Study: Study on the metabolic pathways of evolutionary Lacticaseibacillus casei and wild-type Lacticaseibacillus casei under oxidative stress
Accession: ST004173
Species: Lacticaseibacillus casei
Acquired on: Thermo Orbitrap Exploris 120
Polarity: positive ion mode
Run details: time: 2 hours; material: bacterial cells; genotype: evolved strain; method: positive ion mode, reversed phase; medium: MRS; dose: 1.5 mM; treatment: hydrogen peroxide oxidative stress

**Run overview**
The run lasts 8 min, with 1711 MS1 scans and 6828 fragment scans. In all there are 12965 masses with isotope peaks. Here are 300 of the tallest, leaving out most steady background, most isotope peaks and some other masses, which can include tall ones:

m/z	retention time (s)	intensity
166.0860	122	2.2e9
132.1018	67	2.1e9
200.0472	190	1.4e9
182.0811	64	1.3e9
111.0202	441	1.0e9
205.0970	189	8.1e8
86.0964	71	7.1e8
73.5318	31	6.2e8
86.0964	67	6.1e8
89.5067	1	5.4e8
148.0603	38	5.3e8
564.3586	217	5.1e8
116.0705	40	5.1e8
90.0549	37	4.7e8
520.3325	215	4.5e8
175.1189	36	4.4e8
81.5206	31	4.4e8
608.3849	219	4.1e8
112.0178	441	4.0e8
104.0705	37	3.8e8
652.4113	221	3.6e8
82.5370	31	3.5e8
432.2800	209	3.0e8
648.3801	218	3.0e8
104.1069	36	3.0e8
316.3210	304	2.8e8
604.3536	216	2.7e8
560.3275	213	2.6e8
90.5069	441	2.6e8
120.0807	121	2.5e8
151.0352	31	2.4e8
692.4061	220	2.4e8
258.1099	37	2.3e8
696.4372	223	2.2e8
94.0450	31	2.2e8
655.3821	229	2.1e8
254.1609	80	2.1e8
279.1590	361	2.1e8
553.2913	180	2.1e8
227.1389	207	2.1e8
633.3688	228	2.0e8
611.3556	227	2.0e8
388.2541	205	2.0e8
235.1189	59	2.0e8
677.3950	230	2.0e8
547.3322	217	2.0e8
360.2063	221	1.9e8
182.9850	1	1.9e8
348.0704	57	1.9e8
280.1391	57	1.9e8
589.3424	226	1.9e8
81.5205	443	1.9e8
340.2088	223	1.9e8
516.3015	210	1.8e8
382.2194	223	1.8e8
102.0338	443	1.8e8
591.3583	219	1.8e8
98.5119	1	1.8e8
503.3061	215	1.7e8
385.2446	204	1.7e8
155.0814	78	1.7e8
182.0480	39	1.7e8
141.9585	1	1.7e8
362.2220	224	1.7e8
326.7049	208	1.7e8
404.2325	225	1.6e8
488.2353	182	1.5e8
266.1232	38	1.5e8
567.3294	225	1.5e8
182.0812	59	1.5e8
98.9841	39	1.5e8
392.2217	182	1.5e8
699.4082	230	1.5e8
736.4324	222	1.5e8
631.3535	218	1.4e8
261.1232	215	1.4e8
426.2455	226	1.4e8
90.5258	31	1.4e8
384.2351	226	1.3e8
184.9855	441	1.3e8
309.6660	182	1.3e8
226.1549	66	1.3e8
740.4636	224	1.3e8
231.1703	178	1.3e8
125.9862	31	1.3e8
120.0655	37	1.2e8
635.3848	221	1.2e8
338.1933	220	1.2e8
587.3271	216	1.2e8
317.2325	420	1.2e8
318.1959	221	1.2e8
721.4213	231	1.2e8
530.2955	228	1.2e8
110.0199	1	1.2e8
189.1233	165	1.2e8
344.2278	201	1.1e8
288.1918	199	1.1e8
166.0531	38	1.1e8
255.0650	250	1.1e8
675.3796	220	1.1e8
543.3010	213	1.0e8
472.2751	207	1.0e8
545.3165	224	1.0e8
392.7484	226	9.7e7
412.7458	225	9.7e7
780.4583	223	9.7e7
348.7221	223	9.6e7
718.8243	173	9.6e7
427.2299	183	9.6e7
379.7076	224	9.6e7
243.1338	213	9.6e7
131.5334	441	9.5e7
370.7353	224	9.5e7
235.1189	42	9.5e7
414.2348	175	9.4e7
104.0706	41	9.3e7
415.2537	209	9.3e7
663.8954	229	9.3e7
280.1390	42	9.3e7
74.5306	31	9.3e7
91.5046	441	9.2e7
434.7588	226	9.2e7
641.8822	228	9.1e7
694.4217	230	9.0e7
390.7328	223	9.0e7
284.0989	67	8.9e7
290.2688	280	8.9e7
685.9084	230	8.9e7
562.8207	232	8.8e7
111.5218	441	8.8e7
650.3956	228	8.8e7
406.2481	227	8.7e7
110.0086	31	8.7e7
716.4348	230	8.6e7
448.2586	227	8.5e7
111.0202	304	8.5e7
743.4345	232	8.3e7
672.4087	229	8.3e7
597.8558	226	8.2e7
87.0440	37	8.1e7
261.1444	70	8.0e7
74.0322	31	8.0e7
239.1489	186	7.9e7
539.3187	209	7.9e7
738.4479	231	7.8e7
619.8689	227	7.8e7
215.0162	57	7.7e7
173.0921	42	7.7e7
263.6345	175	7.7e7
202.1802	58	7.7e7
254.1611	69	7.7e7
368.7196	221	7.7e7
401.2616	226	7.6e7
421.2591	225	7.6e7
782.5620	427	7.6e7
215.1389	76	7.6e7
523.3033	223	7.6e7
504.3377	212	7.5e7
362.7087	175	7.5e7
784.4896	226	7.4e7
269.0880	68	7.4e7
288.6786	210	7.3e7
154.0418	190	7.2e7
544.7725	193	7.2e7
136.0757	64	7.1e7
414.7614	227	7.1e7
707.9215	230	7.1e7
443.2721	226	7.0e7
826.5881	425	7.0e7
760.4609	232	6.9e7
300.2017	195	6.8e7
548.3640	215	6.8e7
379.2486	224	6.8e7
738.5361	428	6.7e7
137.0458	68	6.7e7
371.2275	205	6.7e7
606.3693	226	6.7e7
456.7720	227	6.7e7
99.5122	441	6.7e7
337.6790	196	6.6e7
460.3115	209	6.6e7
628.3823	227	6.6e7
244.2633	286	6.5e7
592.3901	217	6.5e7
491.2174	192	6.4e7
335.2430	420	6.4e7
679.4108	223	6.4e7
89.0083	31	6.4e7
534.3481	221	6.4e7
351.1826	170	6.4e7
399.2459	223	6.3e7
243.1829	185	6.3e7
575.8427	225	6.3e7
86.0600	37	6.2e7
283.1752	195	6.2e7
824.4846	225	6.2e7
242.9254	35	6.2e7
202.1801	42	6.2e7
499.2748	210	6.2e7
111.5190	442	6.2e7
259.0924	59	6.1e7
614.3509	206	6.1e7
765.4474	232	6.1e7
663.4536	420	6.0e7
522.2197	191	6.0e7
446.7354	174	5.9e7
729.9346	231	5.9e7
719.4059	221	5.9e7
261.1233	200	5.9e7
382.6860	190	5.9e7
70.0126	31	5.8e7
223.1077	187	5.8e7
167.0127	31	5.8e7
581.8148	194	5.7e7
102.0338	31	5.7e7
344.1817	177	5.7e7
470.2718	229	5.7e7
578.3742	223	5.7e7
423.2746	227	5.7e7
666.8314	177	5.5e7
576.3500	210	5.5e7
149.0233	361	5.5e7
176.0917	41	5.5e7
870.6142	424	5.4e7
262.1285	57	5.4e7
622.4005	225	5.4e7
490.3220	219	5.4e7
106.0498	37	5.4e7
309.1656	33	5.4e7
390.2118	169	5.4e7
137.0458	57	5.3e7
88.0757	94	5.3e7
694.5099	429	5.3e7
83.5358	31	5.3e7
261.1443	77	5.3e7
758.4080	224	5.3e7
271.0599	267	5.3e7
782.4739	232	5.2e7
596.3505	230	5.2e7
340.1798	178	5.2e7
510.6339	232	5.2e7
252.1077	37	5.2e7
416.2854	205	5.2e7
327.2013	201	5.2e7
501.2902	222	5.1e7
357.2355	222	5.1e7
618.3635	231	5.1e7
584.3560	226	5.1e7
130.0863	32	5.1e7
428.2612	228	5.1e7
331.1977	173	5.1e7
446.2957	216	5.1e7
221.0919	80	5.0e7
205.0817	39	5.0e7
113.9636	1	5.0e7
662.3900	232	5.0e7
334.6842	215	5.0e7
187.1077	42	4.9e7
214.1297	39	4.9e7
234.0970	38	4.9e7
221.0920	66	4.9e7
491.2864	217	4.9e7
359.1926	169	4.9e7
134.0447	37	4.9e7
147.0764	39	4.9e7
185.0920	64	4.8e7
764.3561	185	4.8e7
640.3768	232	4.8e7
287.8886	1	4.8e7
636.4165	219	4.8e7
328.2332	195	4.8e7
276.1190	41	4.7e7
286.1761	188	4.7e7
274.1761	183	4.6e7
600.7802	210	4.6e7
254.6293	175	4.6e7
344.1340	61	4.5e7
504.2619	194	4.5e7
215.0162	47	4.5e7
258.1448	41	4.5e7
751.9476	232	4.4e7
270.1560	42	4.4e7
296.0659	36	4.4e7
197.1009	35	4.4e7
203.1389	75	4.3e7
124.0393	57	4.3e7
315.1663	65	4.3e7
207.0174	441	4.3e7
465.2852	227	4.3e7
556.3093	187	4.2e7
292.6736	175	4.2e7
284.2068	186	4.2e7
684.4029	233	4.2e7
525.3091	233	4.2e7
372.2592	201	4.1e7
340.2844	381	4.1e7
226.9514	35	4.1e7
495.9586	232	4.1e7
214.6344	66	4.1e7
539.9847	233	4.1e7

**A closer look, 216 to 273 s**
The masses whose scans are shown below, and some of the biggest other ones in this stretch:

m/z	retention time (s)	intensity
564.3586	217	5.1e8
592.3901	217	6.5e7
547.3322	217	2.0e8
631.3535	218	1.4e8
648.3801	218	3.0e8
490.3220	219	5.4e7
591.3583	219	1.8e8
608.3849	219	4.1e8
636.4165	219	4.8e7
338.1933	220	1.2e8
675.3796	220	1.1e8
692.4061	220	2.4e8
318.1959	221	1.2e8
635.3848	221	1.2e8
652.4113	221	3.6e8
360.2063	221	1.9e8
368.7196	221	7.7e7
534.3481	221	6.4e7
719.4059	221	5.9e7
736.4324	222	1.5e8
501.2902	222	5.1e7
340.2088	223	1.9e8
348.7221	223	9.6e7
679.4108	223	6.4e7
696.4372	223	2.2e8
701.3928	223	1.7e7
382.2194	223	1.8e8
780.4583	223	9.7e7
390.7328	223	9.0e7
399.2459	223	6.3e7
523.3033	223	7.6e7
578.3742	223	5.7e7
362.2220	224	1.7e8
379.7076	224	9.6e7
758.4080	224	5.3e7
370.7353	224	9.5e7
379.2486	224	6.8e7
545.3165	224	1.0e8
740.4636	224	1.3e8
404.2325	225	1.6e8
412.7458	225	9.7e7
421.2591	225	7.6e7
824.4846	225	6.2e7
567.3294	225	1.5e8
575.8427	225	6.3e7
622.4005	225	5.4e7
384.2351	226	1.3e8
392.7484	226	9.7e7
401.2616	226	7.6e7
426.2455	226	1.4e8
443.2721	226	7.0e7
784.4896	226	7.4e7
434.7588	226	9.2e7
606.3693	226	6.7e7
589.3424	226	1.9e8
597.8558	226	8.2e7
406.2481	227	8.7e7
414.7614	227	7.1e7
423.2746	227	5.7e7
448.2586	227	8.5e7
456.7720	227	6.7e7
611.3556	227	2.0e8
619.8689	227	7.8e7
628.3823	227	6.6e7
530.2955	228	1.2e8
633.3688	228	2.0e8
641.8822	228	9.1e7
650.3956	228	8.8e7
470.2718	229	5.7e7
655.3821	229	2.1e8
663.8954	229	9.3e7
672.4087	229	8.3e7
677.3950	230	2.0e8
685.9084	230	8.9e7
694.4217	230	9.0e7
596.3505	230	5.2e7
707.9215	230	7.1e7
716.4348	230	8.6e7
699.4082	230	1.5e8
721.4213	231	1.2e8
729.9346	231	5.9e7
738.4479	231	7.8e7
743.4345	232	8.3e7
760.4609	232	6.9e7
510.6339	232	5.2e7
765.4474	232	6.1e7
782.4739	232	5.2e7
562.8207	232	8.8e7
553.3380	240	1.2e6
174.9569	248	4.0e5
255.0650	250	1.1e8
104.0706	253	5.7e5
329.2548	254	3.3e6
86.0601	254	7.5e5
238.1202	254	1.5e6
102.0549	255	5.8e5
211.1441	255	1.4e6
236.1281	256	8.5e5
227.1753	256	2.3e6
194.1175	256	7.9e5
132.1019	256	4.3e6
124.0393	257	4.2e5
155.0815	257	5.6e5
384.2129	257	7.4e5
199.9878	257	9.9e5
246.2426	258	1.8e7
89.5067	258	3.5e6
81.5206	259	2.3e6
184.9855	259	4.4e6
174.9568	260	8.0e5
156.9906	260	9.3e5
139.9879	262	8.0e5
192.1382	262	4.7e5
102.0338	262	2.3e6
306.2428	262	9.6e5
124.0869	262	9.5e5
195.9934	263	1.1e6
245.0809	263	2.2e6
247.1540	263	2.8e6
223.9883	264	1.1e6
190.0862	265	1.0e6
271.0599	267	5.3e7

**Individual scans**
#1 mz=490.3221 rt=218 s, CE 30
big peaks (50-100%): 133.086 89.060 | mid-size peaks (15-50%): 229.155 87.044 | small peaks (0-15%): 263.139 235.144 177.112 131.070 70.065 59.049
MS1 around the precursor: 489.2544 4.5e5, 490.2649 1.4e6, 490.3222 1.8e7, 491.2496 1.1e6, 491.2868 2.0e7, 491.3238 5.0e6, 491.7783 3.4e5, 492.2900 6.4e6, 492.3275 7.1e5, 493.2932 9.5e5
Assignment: Ion C21H48NO11+, likely [M+NH4]+ of C21H44O11; structure open. (p = 0.96). Class: Organooxygen compounds.
Chance of each structure for C21H44O11 [M+NH4]+:
COCCOCCOCCOCCOCCOCCOCCOCCOCCOCCO 0.08
CC(O)COCCOCCOCCOCCOCCOCCOCCOCCOCCO 0.04
other 0.88
Fragment ions:
59.049 C3H7O+
87.044 C4H7O2+
89.060 C4H9O2+
131.070 C6H11O3+
133.086 C6H13O3+
177.112 C8H17O4+

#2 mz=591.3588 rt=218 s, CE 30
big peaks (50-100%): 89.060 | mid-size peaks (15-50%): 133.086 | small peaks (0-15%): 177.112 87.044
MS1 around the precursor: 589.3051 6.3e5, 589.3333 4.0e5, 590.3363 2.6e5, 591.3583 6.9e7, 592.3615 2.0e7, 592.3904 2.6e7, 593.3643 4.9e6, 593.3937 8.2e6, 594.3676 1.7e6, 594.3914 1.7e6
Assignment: [M+H]+, C26H54O14, OCCOCCOCCOCCOCCOCCOCCOCCOCCOCCOCCOCCOCCO, HO-PEG13-OH [level 2].
Fragment ions:
87.044 C4H7O2+
89.060 C4H9O2+ (*CCOCCO)
133.086 C6H13O3+ (*CCOCCOCCO)
177.112 C8H17O4+ (*CCOCCOCCOCCO)

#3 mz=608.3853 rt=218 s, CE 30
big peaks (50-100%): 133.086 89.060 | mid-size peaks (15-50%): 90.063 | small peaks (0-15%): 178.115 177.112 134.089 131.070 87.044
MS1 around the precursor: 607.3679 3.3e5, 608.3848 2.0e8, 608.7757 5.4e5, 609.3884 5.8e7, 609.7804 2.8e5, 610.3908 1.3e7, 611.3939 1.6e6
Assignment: Comes out with scan 2, and the two masses fit one molecule, C26H54O14, as [M+H]+ there and [M+NH4]+ here. Level 3: C26H54O14 | [M+NH4]+ | HO-PEG13-OH or isomer | O(CCO)CCOCCOCCOCCOCCOCCOCCOCCOCCOCCOCCOCCO.
Fragment ions:
87.044 C4H7O2+
89.060 C4H9O2+
133.086 C6H13O3+
177.112 C8H17O4+

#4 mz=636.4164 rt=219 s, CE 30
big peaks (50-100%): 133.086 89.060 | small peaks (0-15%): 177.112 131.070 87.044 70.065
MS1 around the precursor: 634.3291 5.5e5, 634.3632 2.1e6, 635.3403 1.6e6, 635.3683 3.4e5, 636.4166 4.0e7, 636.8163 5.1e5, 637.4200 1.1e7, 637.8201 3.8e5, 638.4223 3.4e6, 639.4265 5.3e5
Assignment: Ion C28H62NO14+, likely [M+NH4]+ of C28H58O14; structure open. (p = 0.94). Class: Organooxygen compounds.
Chance of each structure for C28H58O14 [M+NH4]+:
CCOCCOCCOCCOCCOCCOCCOCCOCCOCCOCCOCCOCCOCCO 0.19
OCCOCCOCCOCCOCCOCCOCCCCOCCOCCOCCOCCOCCOCCO (in silico) 0.13
other 0.68
Fragment ions:
87.044 C4H7O2+
89.060 C4H9O2+
133.086 C6H13O3+
177.112 C8H17O4+

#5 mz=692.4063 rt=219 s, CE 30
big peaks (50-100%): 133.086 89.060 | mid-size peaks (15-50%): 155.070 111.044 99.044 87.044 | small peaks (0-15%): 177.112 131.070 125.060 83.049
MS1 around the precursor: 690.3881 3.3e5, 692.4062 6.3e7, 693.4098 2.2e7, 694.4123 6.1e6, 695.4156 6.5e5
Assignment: Ion C30H62NO16+, likely [M+NH4]+ of C30H58O16; structure open. (p = 0.98).
Fragment ions:
83.049 C5H7O+
87.044 C4H7O2+
89.060 C4H9O2+
99.044 C5H7O2+
111.044 C6H7O2+
125.060 C7H9O2+
131.070 C6H11O3+
133.086 C6H13O3+
155.070 C8H11O3+
177.112 C8H17O4+

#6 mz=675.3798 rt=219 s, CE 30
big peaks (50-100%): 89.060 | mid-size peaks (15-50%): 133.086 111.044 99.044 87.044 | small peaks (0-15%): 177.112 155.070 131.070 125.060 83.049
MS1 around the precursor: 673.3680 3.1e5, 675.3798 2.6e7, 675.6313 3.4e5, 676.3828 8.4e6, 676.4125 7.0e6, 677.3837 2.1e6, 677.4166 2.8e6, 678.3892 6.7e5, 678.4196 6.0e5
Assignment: Elutes with scan 5, and together they fit one molecule, C30H58O16, as [M+NH4]+ there and [M+H]+ here. The ion is then C30H59O16+.
Chance of each structure for C30H58O16 [M+H]+:
OCCOCCOCCOCCOCCOCCOC1COC2C(OCCOCCOCCOCCOCCOCCO)COC12 (in silico) 0.07
OCCOCCOCCOCCOCCOCCOCCOC1COC2C(OCCOCCOCCOCCOCCO)COC12 (in silico) 0.04
other 0.89
Fragment ions:
83.049 C5H7O+
87.044 C4H7O2+
89.060 C4H9O2+
99.044 C5H7O2+
111.044 C6H7O2+
125.060 C7H9O2+
131.070 C6H11O3+
133.086 C6H13O3+
155.070 C8H11O3+
177.112 C8H17O4+

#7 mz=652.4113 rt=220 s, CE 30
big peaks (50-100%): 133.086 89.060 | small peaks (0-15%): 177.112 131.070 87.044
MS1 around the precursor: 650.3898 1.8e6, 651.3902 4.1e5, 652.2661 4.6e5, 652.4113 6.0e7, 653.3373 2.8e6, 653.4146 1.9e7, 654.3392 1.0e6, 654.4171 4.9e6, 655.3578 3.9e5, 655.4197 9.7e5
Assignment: Tentative: HO-PEG14-OH (C28H58O15, [M+NH4]+), OCCOCCOCCOCCOCCOCCOCCOCCOCCOCCOCCOCCOCCOCCO, or a close isomer.
Fragment ions:
87.044 C4H7O2+
89.060 C4H9O2+
131.070 C6H11O3+
133.086 C6H13O3+
177.112 C8H17O4+

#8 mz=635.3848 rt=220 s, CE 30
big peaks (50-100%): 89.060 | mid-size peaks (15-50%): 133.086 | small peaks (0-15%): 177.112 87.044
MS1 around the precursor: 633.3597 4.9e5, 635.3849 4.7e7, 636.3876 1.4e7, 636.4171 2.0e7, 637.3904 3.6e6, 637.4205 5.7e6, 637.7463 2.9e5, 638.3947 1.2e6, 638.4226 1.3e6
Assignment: Elutes with scan 7, and the two masses fit one molecule, C28H58O15, as [M+NH4]+ there and [M+H]+ here. [M+H]+ of C28H58O15, probably HO-PEG14-OH, OCCOCCOCCOCCOCCOCCOCCOCCOCCOCCOCCOCCOCCOCCO. (p = 0.83). Class: Organooxygen compounds.
Chance of each structure for C28H58O15 [M+H]+:
HO-PEG14-OH, OCCOCCOCCOCCOCCOCCOCCOCCOCCOCCOCCOCCOCCOCCO 0.83
other 0.17
Fragment ions:
87.044 C4H7O2+
89.060 C4H9O2+ (*CCOCCO)
133.086 C6H13O3+ (*CCOCCOCCO)
177.112 C8H17O4+ (*CCOCCOCCOCCO)

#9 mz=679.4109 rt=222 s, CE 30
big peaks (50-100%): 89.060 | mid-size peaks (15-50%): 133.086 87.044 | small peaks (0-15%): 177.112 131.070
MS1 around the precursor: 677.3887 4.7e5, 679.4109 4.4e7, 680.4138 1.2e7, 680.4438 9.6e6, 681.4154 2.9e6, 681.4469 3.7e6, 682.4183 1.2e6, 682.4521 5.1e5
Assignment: [M+H]+ of C30H62O16, probably HO-PEG15-OH, OCCOCCOCCOCCOCCOCCOCCOCCOCCOCCOCCOCCOCCOCCOCCO. (p = 0.86). Class: Organooxygen compounds.
Chance of each structure for C30H62O16 [M+H]+:
HO-PEG15-OH, OCCOCCOCCOCCOCCOCCOCCOCCOCCOCCOCCOCCOCCOCCOCCO 0.86
other 0.14
Fragment ions:
87.044 C4H7O2+
89.060 C4H9O2+ (*CCOCCO)
133.086 C6H13O3+ (*CCOCCOCCO)
177.112 C8H17O4+ (*CCOCCOCCOCCO)

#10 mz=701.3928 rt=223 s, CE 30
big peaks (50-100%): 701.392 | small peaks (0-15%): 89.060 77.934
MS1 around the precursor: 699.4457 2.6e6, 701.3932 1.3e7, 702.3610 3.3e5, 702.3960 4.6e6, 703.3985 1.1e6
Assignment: Elutes with scan 9, and together they fit one molecule, C30H62O16, as [M+H]+ there and [M+Na]+ here. That would make the ion C30H62NaO16+.

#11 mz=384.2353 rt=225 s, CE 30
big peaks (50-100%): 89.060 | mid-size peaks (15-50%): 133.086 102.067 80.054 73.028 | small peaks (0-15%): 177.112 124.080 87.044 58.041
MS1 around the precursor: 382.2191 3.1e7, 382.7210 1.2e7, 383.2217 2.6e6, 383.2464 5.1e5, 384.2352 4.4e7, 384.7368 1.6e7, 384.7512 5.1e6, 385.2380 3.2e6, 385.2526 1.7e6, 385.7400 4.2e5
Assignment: Reads as multiply charged ion. This ion alone may not settle the call. (p = 0.90)

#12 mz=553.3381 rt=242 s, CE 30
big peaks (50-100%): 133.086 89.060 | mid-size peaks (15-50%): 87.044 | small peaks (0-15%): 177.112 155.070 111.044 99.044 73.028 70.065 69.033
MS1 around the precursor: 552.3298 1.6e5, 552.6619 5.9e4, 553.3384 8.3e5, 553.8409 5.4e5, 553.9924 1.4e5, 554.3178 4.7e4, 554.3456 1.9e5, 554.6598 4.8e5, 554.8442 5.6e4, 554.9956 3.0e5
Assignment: Low-mass fragments fit 155.070 C8H11O3+, 133.086 C6H13O3+, 111.044 C6H7O2+, 99.044 C5H7O2+, 89.060 C4H9O2+, 87.044 C4H7O2+, 73.028 C3H5O2+, 70.065 C4H8N+, 69.033 C4H5O+.

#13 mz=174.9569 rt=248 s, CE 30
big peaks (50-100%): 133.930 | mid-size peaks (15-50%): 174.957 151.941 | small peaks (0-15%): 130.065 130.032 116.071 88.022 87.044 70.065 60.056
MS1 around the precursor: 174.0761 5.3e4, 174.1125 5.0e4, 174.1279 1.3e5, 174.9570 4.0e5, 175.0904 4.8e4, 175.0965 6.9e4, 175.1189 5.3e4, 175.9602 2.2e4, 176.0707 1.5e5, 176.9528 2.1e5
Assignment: Reads as inorganic or metal-containing ion. A better scan would help confirm this. (p = 0.78)

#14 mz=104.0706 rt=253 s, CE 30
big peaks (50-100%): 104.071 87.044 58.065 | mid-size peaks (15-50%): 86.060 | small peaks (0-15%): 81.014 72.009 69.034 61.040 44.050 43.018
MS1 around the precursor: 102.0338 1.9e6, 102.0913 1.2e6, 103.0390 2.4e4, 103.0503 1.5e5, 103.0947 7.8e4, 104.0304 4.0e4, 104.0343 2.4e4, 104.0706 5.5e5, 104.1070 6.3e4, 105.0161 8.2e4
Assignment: Ion C4H10NO2+, likely [M+H]+ of C4H9NO2; structure open. (p = 0.99).
Chance of each structure for C4H9NO2 [M+H]+:
gamma-Aminobutyric acid, NCCCC(=O)O 0.19
other 0.81
Fragment ions:
43.018 C2H3O+ (C2H7NO lost)
44.050 C2H6N+ (C2H4O2 lost)
58.065 C3H8N+ (CH2O2 lost)
69.034 C4H5O+ (H2O + NH3 lost)
86.060 C4H8NO+ (H2O lost)
87.044 C4H7O2+ (NH3 lost)
104.071 precursor

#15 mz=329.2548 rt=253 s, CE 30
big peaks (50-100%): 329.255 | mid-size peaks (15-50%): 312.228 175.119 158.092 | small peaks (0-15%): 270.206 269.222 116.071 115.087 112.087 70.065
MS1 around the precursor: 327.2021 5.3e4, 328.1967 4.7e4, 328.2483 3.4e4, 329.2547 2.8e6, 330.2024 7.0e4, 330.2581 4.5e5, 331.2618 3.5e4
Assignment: Neutral formula C16H32N4O3 ([M+H]+); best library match C10:0 N-Acyl Arginine, SMILES CCCCCCCCCC(=O)NC(CCCN=C(N)N)C(=O)O.
Fragment ions:
70.065 C4H8N+
112.087 C5H10N3+
115.087 C5H11N2O+
116.071 C5H10NO2+
158.092 C6H12N3O2+ (*C(CCCN=C(N)N)C(=O)O)
175.119 C6H15N4O2+ (*NC(CCCN=C(N)N)C(=O)O)
269.222 C15H29N2O2+ (CH4N2O lost)
270.206 C15H28NO3+ (*CCCC(NC(=O)CCCCCCCCC)C(=O)O)
312.228 C16H30N3O3+ (NH3 lost)
329.255 precursor

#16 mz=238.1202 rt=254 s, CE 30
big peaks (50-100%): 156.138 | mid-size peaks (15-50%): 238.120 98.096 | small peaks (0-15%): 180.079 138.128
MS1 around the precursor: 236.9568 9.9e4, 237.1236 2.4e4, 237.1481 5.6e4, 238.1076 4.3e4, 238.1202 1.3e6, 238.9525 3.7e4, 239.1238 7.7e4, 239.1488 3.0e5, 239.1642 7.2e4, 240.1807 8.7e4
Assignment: Level 4: C9H21NO4P+.
Fragment ions:
98.096 C6H12N+ (C3H9O4P lost)
156.138 C9H18NO+ (H3O3P lost)
180.079 C6H15NO3P+ (C3H6O lost)
238.120 precursor

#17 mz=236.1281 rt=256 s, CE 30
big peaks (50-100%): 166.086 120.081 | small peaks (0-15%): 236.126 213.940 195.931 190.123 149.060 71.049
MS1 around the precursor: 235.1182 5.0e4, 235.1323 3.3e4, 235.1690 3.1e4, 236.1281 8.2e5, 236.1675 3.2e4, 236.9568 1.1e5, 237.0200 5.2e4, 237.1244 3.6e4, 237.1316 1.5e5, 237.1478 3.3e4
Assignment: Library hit: Phe-C4:0; C13H17NO3; [M+H]+; CCCC(=O)NC(Cc1ccccc1)C(=O)O.
Fragment ions:
71.049 C4H7O+ (*C(=O)CCC)
120.081 C8H10N+ phenylalanine immonium
149.060 C9H9O2+ (*C(Cc1ccccc1)C(=O)O)
166.086 C9H12NO2+ (*NC(Cc1ccccc1)C(=O)O)
190.123 C12H16NO+ (CH2O2 lost)
236.126 precursor

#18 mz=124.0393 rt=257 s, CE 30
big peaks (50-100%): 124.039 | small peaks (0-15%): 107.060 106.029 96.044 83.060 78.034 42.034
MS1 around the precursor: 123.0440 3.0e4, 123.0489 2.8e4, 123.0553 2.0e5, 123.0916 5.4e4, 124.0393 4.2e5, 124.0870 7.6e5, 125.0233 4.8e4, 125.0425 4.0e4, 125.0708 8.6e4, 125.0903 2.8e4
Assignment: Ion C6H6NO2+, likely [M+H]+ of C6H5NO2; structure open. (p = 0.95).
Chance of each structure for C6H5NO2 [M+H]+:
Picolinic acid, O=C(O)c1ccccn1 0.49
2-hydroxy-4-iminocyclohexa-2,5-dien-1-one, N=C1C=CC(=O)C(O)=C1 0.06
nicotinic acid, O=C(O)c1cccnc1 0.04
other 0.41
Fragment ions:
42.034 C2H4N+ (C4H2O2 lost)
78.034 C5H4N+ (CH2O2 lost)
96.044 C5H6NO+ (CO lost)
106.029 C6H4NO+ (H2O lost)
124.039 precursor

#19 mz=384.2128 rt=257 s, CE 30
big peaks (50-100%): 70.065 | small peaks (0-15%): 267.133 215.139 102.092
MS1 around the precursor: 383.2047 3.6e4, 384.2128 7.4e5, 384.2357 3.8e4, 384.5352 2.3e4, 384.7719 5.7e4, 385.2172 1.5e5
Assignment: Ion C18H30N3O6+, likely [M+H]+ of C18H29N3O6; structure open. (p = 0.96).
Fragment ions:
70.065 C4H8N+
215.139 C10H19N2O3+ (C8H11NO3 lost)

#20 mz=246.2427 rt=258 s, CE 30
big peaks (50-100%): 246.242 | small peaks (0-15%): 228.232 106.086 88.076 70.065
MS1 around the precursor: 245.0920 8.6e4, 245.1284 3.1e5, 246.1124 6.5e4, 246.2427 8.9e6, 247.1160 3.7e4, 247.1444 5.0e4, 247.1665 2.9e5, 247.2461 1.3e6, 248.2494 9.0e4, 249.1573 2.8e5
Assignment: Composition C14H32NO2+; not identified further. (p = 1.00). Class: Fatty Acyls.
Fragment ions:
228.232 C14H30NO+ (H2O lost)
246.242 precursor

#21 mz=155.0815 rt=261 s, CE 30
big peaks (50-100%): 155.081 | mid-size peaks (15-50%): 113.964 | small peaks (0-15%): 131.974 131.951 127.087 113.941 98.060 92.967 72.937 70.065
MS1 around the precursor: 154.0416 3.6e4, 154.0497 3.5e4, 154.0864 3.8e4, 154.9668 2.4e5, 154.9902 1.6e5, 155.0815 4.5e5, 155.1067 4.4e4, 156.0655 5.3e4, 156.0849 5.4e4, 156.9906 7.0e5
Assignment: Composition C7H11N2O2+; not identified further. The spectrum may be mixed.

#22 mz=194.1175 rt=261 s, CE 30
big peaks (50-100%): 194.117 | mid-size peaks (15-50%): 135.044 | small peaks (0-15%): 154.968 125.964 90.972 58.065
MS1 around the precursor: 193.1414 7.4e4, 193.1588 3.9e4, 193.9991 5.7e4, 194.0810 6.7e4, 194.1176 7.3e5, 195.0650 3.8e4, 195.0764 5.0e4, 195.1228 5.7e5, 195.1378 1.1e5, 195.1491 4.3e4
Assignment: Losses from the precursor: C3H9N to 135.044. Low-mass fragments fit 58.065 C3H8N+.

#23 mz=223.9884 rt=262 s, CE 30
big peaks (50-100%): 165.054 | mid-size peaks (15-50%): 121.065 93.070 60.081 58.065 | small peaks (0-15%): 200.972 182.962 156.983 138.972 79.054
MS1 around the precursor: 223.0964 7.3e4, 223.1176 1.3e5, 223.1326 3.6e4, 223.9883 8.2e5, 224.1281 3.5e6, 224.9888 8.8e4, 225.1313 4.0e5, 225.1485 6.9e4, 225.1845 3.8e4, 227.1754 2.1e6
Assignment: Unknown. The spectrum may be mixed.

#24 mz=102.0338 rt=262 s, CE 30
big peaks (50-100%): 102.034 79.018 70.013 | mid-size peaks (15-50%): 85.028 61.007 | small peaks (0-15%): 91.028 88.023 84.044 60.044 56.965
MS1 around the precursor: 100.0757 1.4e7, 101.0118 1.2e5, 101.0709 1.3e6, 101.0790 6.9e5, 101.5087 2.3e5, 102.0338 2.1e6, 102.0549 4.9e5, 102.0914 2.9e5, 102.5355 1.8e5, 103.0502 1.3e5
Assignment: Unassigned.

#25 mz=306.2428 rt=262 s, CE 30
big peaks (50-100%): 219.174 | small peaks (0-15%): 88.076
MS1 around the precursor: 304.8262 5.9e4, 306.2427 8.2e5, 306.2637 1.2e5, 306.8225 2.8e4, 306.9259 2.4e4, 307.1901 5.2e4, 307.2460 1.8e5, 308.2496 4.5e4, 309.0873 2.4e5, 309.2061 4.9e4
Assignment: Composition C19H32NO2+; not identified further. (p = 1.00).
Fragment ions:
88.076 C4H10NO+
219.174 C15H23O+ (C4H9NO lost)

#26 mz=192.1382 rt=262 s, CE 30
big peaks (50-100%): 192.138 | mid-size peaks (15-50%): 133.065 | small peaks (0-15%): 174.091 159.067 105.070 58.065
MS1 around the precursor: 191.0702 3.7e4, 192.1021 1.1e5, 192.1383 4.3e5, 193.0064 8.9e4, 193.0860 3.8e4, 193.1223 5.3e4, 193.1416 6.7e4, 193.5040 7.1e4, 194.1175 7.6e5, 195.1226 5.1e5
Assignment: Composition C12H18NO+; not identified further. (p = 0.91).
Fragment ions:
58.065 C3H8N+ (C9H10O lost)
105.070 C8H9+ (C4H9NO lost)
133.065 C9H9O+ (C3H9N lost)
192.138 precursor

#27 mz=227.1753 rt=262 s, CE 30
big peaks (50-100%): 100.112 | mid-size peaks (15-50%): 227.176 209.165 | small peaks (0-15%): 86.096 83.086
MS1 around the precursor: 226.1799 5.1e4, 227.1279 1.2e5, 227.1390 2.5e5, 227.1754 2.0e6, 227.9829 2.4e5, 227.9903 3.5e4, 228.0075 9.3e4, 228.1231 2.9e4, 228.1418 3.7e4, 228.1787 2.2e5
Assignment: [M+H]+ of C12H22N2O2; best candidate, uncertain: 1,8-diazacyclotetradecane-2,7-dione, O=C1CCCCC(=O)NCCCCCCN1. (p = 0.53).
Chance of each structure for C12H22N2O2 [M+H]+:
1,8-diazacyclotetradecane-2,7-dione, O=C1CCCCC(=O)NCCCCCCN1 0.53
other 0.47
Fragment ions:
86.096 C5H12N+ (C7H11NO2 lost)
100.112 C6H14N+ (C6H9NO2 lost)
209.165 C12H21N2O+ (H2O lost)
227.176 precursor

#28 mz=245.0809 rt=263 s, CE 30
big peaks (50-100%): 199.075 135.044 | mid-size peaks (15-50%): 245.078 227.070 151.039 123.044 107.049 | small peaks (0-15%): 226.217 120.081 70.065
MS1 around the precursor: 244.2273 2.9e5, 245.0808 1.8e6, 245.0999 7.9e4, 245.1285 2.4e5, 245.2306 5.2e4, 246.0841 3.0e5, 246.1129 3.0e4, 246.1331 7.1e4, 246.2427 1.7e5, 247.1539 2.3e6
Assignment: Formula only (level 4): C14H12O4, [M+H]+.
Fragment ions:
107.049 C7H7O+ (C7H6O3 lost)
123.044 C7H7O2+ (C7H6O2 lost)
135.044 C8H7O2+ (C6H6O2 lost)
151.039 C8H7O3+ (C6H6O lost)
199.075 C13H11O2+ (CH2O2 lost)
227.070 C14H11O3+ (H2O lost)

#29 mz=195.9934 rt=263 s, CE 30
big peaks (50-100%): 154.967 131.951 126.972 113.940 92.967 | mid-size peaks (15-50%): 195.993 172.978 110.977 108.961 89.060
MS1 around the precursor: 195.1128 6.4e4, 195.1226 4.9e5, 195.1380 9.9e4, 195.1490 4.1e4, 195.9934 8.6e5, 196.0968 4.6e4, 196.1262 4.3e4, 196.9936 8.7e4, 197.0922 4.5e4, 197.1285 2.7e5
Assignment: Reads as inorganic or metal-containing ion. (p = 0.80)

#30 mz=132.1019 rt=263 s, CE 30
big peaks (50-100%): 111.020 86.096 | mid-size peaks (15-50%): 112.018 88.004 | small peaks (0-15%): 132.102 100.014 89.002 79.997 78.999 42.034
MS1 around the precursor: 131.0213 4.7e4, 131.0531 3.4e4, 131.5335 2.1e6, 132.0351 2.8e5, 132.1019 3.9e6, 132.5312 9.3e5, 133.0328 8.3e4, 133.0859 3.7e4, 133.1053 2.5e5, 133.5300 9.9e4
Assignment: Composition C6H14NO2+; not identified further. A better scan would help confirm this. Some main peaks are unassigned, so the spectrum may be mixed.

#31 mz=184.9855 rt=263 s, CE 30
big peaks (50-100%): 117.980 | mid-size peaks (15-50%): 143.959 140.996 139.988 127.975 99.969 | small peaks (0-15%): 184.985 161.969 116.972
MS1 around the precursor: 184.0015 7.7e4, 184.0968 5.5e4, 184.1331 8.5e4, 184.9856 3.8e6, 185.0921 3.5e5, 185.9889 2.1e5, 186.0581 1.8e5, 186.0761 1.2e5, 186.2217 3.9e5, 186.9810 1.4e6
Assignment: Reads as inorganic or metal-containing ion. (p = 0.80)

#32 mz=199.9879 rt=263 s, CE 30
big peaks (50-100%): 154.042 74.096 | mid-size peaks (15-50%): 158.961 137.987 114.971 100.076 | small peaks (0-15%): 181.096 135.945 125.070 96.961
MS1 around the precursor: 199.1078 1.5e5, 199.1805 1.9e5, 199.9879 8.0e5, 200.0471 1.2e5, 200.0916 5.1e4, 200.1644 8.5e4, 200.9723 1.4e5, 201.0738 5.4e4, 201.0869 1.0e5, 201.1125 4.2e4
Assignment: Unassigned.

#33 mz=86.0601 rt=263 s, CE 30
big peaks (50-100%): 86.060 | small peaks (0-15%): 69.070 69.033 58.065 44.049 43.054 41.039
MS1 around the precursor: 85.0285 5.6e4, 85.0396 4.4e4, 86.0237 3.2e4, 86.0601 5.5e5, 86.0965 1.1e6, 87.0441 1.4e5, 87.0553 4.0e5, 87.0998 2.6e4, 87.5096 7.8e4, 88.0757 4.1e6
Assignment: Ion C4H8NO+, likely [M+H]+ of C4H7NO; structure open. (p = 0.98) The spectrum may be mixed.
Fragment ions:
41.039 C3H5+ (CH3NO lost)
43.054 C3H7+ (HNCO lost)
44.049 C2H6N+ (C2H2O lost)
58.065 C3H8N+ (CO lost)
69.033 C4H5O+ (NH3 lost)
86.060 precursor

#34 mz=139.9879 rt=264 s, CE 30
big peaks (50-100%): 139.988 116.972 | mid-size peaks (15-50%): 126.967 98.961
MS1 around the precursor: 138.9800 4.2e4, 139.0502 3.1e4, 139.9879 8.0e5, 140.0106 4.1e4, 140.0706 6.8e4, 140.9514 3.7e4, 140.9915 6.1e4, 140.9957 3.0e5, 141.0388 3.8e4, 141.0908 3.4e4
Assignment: Reads as nickel adduct ion (NiC4H6N2+). (p = 0.60)

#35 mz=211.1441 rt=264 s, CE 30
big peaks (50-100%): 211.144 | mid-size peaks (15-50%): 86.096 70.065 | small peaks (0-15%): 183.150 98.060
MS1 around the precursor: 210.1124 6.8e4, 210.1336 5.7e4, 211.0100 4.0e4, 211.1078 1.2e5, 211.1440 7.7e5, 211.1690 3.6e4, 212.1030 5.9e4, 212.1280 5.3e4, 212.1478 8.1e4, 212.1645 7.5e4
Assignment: Ion C11H19N2O2+, likely [M+H]+ of C11H18N2O2; structure open. (p = 0.77). Class: Carboxylic acids and derivatives.
Chance of each structure for C11H18N2O2 [M+H]+:
Cyclo(proline-leucine), CC(C)CC1NC(=O)C2CCCN2C1=O 0.41
other 0.59
Fragment ions:
70.065 C4H8N+ (C7H11NO2 lost)
86.096 C5H12N+ (C6H7NO2 lost)
98.060 C5H8NO+ (C6H11NO lost)
183.150 C10H19N2O+ (CO lost)
211.144 precursor

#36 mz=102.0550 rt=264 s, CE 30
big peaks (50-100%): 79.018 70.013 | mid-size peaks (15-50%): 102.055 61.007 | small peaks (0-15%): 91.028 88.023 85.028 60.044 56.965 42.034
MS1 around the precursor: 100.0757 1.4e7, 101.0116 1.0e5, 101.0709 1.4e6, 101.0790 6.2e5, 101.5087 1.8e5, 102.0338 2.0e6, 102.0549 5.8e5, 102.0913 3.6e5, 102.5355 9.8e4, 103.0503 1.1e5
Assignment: Composition C4H8NO2+; not identified further. Some main peaks are unassigned, so the spectrum may be mixed. The spectrum may be mixed.

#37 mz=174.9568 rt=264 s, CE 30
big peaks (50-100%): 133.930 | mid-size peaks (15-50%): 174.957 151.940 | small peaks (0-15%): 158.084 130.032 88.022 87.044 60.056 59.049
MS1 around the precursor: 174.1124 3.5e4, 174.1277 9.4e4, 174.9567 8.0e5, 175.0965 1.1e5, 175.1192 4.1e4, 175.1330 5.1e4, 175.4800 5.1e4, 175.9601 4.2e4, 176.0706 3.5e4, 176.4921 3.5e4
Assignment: Reads as inorganic or metal-containing ion. (p = 0.80)

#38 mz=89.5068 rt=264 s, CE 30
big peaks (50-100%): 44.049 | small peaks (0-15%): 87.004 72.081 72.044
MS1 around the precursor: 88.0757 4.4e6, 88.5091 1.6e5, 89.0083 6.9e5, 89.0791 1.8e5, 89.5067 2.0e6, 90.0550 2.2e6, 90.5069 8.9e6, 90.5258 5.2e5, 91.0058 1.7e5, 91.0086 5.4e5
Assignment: Unknown. The spectrum may be mixed.

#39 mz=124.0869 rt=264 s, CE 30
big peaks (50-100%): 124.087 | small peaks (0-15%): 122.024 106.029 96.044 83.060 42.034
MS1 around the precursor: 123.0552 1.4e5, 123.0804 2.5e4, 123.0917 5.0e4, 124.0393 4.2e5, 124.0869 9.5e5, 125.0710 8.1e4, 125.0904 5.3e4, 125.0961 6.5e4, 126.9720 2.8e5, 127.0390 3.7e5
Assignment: Best ion formula, uncertain: C6H10N3+. A better scan would help confirm this.

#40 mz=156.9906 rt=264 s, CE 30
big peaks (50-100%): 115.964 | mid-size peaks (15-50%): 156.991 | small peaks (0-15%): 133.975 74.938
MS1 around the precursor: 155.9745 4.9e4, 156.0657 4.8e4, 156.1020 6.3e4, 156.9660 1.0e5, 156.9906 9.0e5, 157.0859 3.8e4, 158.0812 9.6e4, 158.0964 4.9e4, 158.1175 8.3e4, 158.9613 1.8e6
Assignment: Reads as inorganic or metal-containing ion. (p = 0.80)

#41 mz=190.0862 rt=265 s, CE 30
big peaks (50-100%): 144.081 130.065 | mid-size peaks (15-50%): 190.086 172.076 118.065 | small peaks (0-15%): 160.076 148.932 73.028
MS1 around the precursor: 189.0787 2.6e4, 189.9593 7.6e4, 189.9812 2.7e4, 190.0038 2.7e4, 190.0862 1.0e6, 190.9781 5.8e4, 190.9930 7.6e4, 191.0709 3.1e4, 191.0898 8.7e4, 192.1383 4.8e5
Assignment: Ion C11H12NO2+, likely [M+H]+ of C11H11NO2; structure open. (p = 0.91). Class: Indoles and derivatives.
Chance of each structure for C11H11NO2 [M+H]+:
2-hydroxy-3-(1H-indol-3-yl)propanal, O=CC(O)Cc1c[nH]c2ccccc12 0.25
2-hydroxy-3-(1H-indol-2-yl)propanal, O=CC(O)Cc1cc2ccccc2[nH]1 0.05
other 0.70
Fragment ions:
73.028 C3H5O2+ (C8H7N lost)
118.065 C8H8N+ (C3H4O2 lost)
130.065 C9H8N+ (C2H4O2 lost)
144.081 C10H10N+ (CH2O2 lost)
160.076 C10H10NO+ (CH2O lost)
172.076 C11H10NO+ (H2O lost)
190.086 precursor

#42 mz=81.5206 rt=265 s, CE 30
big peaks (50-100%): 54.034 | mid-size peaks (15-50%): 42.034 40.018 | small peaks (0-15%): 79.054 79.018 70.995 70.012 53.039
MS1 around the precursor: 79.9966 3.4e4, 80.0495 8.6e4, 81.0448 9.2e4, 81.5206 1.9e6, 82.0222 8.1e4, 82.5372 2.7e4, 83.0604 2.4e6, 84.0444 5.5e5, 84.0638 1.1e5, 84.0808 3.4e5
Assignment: Not annotated.

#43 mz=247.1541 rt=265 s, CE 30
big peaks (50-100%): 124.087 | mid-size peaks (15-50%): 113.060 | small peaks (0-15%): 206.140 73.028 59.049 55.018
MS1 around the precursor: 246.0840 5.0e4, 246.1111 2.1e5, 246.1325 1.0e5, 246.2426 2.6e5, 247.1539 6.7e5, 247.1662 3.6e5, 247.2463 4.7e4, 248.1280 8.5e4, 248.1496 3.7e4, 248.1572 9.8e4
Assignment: Low-mass fragments fit 124.087 C6H10N3+, 113.060 C6H9O2+, 59.049 C3H7O+, 55.018 C3H3O+.

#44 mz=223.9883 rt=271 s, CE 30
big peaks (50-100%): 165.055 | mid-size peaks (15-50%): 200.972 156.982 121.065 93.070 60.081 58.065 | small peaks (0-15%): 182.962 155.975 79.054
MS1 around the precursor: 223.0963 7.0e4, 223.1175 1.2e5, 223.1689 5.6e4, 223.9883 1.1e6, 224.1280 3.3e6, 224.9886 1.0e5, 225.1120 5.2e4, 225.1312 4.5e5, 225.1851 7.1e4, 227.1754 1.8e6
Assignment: No confident match or formula. The spectrum may be mixed.

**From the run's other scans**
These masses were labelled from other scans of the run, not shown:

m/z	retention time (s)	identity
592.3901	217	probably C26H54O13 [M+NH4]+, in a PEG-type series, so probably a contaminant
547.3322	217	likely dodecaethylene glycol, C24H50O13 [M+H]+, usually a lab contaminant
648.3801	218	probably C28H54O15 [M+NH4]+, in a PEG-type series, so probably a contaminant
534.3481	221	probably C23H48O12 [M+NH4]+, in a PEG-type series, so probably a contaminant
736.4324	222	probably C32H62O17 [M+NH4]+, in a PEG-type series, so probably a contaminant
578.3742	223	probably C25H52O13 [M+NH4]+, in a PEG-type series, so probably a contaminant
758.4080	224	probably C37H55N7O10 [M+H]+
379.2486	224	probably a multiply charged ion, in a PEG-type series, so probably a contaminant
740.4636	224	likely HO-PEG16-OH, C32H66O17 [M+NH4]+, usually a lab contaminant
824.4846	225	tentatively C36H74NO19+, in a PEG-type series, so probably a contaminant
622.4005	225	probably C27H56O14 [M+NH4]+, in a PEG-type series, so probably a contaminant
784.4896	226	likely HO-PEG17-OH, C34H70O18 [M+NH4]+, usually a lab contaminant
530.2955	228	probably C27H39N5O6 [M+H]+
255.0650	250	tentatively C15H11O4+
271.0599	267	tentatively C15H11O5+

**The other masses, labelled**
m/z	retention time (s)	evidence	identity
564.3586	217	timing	probably [M+NH4]+ of the molecule that gives 547.3322 (likely dodecaethylene glycol), usually a lab contaminant
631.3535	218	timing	probably [M+H]+ of the molecule that gives 648.3801 (C28H54O15), in a PEG-type series, so probably a contaminant
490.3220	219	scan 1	probably C21H44O11 [M+NH4]+, in a PEG-type series, so probably a contaminant
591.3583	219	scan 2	putatively HO-PEG13-OH, C26H54O14 [M+H]+, usually a lab contaminant
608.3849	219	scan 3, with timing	probably [M+NH4]+ of the molecule that gives 591.3583 (putatively HO-PEG13-OH), usually a lab contaminant
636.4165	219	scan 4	probably C28H58O14 [M+NH4]+, in a PEG-type series, so probably a contaminant
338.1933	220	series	likely a PEG-type polymer or detergent, in a series 44.026 Da apart in neutral mass
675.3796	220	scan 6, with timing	probably [M+H]+ of the molecule that gives 692.4061 (C30H58O16), in a PEG-type series, so probably a contaminant
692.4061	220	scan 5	probably C30H58O16 [M+NH4]+, in a PEG-type series, so probably a contaminant
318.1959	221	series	likely a PEG-type polymer or detergent, in a series 44.026 Da apart in neutral mass
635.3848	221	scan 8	likely HO-PEG14-OH, C28H58O15 [M+H]+, usually a lab contaminant
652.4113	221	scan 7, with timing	probably [M+NH4]+ of the molecule that gives 635.3848 (likely HO-PEG14-OH), usually a lab contaminant
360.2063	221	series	likely a PEG-type polymer or detergent, in a series 44.026 Da apart in neutral mass
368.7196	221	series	likely a PEG-type polymer or detergent, in a series 44.026 Da apart in neutral mass
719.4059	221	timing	probably [M+H]+ of the molecule that gives 736.4324 (C32H62O17), in a PEG-type series, so probably a contaminant
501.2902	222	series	likely a PEG-type polymer or detergent, in a series 44.026 Da apart in neutral mass
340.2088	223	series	likely a PEG-type polymer or detergent, in a series 44.026 Da apart in neutral mass
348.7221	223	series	likely a PEG-type polymer or detergent, in a series 44.026 Da apart in neutral mass
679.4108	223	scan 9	likely HO-PEG15-OH, C30H62O16 [M+H]+, usually a lab contaminant
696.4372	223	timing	probably [M+NH4]+ of the molecule that gives 679.4108 (likely HO-PEG15-OH), usually a lab contaminant
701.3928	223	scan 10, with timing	probably [M+Na]+ of the molecule that gives 679.4108 (likely HO-PEG15-OH), usually a lab contaminant
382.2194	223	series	likely a PEG-type polymer or detergent, in a series 44.026 Da apart in neutral mass
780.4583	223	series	likely a PEG-type polymer or detergent, in a series 44.026 Da apart in neutral mass
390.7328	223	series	likely a PEG-type polymer or detergent, in a series 44.026 Da apart in neutral mass
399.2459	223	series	likely a PEG-type polymer or detergent, in a series 44.026 Da apart in neutral mass
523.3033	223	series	likely a PEG-type polymer or detergent, in a series 44.026 Da apart in neutral mass
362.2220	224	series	likely a PEG-type polymer or detergent, in a series 44.026 Da apart in neutral mass
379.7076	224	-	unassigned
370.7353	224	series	likely a PEG-type polymer or detergent, in a series 44.026 Da apart in neutral mass
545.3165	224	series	likely a PEG-type polymer or detergent, in a series 44.026 Da apart in neutral mass
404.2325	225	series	likely a PEG-type polymer or detergent, in a series 44.026 Da apart in neutral mass
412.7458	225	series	likely a PEG-type polymer or detergent, in a series 44.026 Da apart in neutral mass
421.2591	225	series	likely a PEG-type polymer or detergent, in a series 44.026 Da apart in neutral mass
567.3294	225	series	likely a PEG-type polymer or detergent, in a series 44.026 Da apart in neutral mass
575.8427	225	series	likely a PEG-type polymer or detergent, in a series 44.026 Da apart in neutral mass
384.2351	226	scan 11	probably a multiply charged ion, in a PEG-type series, so probably a contaminant
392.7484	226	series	likely a PEG-type polymer or detergent, in a series 44.026 Da apart in neutral mass
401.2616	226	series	likely a PEG-type polymer or detergent, in a series 44.026 Da apart in neutral mass
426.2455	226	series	likely a PEG-type polymer or detergent, in a series 44.026 Da apart in neutral mass
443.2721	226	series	likely a PEG-type polymer or detergent, in a series 44.026 Da apart in neutral mass
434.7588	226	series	likely a PEG-type polymer or detergent, in a series 44.026 Da apart in neutral mass
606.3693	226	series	likely a PEG-type polymer or detergent, in a series 44.026 Da apart in neutral mass
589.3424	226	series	likely a PEG-type polymer or detergent, in a series 44.026 Da apart in neutral mass
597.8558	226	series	likely a PEG-type polymer or detergent, in a series 44.026 Da apart in neutral mass
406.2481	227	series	likely a PEG-type polymer or detergent, in a series 44.026 Da apart in neutral mass
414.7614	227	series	likely a PEG-type polymer or detergent, in a series 44.026 Da apart in neutral mass
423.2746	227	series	likely a PEG-type polymer or detergent, in a series 44.026 Da apart in neutral mass
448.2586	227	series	likely a PEG-type polymer or detergent, in a series 44.026 Da apart in neutral mass
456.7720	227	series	likely a PEG-type polymer or detergent, in a series 44.026 Da apart in neutral mass
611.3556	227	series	likely a PEG-type polymer or detergent, in a series 44.026 Da apart in neutral mass
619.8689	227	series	likely a PEG-type polymer or detergent, in a series 44.026 Da apart in neutral mass
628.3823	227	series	likely a PEG-type polymer or detergent, in a series 44.026 Da apart in neutral mass
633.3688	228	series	likely a PEG-type polymer or detergent, in a series 44.026 Da apart in neutral mass
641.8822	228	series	likely a PEG-type polymer or detergent, in a series 44.026 Da apart in neutral mass
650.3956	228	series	likely a PEG-type polymer or detergent, in a series 44.026 Da apart in neutral mass
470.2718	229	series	likely a PEG-type polymer or detergent, in a series 44.026 Da apart in neutral mass
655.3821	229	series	likely a PEG-type polymer or detergent, in a series 44.026 Da apart in neutral mass
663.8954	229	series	likely a PEG-type polymer or detergent, in a series 44.026 Da apart in neutral mass
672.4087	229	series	likely a PEG-type polymer or detergent, in a series 44.026 Da apart in neutral mass
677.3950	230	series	likely a PEG-type polymer or detergent, in a series 44.026 Da apart in neutral mass
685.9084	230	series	likely a PEG-type polymer or detergent, in a series 44.026 Da apart in neutral mass
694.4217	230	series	likely a PEG-type polymer or detergent, in a series 44.026 Da apart in neutral mass
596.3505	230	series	likely a PEG-type polymer or detergent, in a series 44.026 Da apart in neutral mass
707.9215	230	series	likely a PEG-type polymer or detergent, in a series 44.026 Da apart in neutral mass
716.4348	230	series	likely a PEG-type polymer or detergent, in a series 44.026 Da apart in neutral mass
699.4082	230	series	likely a PEG-type polymer or detergent, in a series 44.026 Da apart in neutral mass
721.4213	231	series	likely a PEG-type polymer or detergent, in a series 44.026 Da apart in neutral mass
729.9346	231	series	likely a PEG-type polymer or detergent, in a series 44.026 Da apart in neutral mass
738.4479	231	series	likely a PEG-type polymer or detergent, in a series 44.026 Da apart in neutral mass
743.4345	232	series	likely a PEG-type polymer or detergent, in a series 44.026 Da apart in neutral mass
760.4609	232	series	likely a PEG-type polymer or detergent, in a series 44.026 Da apart in neutral mass
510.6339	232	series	likely a PEG-type polymer or detergent, in a series 44.026 Da apart in neutral mass
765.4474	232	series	likely a PEG-type polymer or detergent, in a series 44.026 Da apart in neutral mass
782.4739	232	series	likely a PEG-type polymer or detergent, in a series 44.026 Da apart in neutral mass
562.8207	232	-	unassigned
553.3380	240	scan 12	unassigned
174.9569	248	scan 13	probably an inorganic or metal-containing ion
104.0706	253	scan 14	probably C4H9NO2 [M+H]+
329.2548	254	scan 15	putatively C10:0 N-Acyl Arginine, C16H32N4O3 [M+H]+
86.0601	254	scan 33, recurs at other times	probably C4H7NO [M+H]+ (the spectrum may be mixed) (perhaps background, or a peak's tail)
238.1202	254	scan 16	C9H21NO4P+
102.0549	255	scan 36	probably C4H8NO2+ (the spectrum may be mixed)
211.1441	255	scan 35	probably C11H18N2O2 [M+H]+
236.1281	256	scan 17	putatively Phe-C4:0, C13H17NO3 [M+H]+
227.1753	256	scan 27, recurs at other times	tentatively 1,8-diazacyclotetradecane-2,7-dione, C12H22N2O2 [M+H]+, usually a lab contaminant (perhaps background, or a peak's tail)
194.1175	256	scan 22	unassigned
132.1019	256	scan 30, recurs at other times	probably C6H14NO2+ (the spectrum may be mixed) (perhaps background, or a peak's tail)
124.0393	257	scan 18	probably C6H5NO2 [M+H]+
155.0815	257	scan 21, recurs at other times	probably C7H11N2O2+ (the spectrum may be mixed) (perhaps background, or a peak's tail)
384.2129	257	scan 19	probably C18H29N3O6 [M+H]+
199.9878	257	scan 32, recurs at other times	unassigned (perhaps background, or a peak's tail)
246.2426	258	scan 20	C14H32NO2+
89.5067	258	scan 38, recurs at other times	unassigned (perhaps background, or a peak's tail)
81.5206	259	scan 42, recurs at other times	unassigned (perhaps background, or a peak's tail)
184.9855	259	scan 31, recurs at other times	probably an inorganic or metal-containing ion (perhaps background, or a peak's tail)
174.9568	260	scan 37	probably an inorganic or metal-containing ion
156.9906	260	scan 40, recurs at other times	probably an inorganic or metal-containing ion (perhaps background, or a peak's tail)
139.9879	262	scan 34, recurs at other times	probably a nickel adduct ion (perhaps background, or a peak's tail)
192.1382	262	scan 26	C12H18NO+
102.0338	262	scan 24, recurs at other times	unassigned (perhaps background, or a peak's tail)
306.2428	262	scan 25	C19H32NO2+
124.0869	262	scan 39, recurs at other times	tentatively C6H10N3+ (perhaps background, or a peak's tail)
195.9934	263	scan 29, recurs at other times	probably an inorganic or metal-containing ion (perhaps background, or a peak's tail)
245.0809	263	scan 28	probably C14H12O4 [M+H]+
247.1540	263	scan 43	unassigned
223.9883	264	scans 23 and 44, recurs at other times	unassigned (perhaps background, or a peak's tail)
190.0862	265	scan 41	probably C11H11NO2 [M+H]+

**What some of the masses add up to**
- At 217 s, 2 masses probably come from one molecule, likely dodecaethylene glycol (C24H50O13), usually a lab contaminant: 547.3322 [M+H]+ and 564.3586 [M+NH4]+.
- At 218 s, 2 masses probably come from one molecule, C28H54O15, in a PEG-type series, so probably a contaminant: 648.3801 [M+NH4]+ and 631.3535 [M+H]+.
- At 219 s, 2 masses probably come from one molecule, putatively HO-PEG13-OH (C26H54O14), usually a lab contaminant: 591.3583 [M+H]+ and 608.3849 [M+NH4]+.
- At 220 s, 2 masses probably come from one molecule, C30H58O16, in a PEG-type series, so probably a contaminant: 692.4061 [M+NH4]+ and 675.3796 [M+H]+.
- At 221 s, 2 masses probably come from one molecule, likely HO-PEG14-OH (C28H58O15), usually a lab contaminant: 635.3848 [M+H]+ and 652.4113 [M+NH4]+.
- At 222 s, 2 masses probably come from one molecule, C32H62O17, in a PEG-type series, so probably a contaminant: 736.4324 [M+NH4]+ and 719.4059 [M+H]+.
- At 223 s, 3 masses probably come from one molecule, likely HO-PEG15-OH (C30H62O16), usually a lab contaminant: 679.4108 [M+H]+, 701.3928 [M+Na]+ and 696.4372 [M+NH4]+.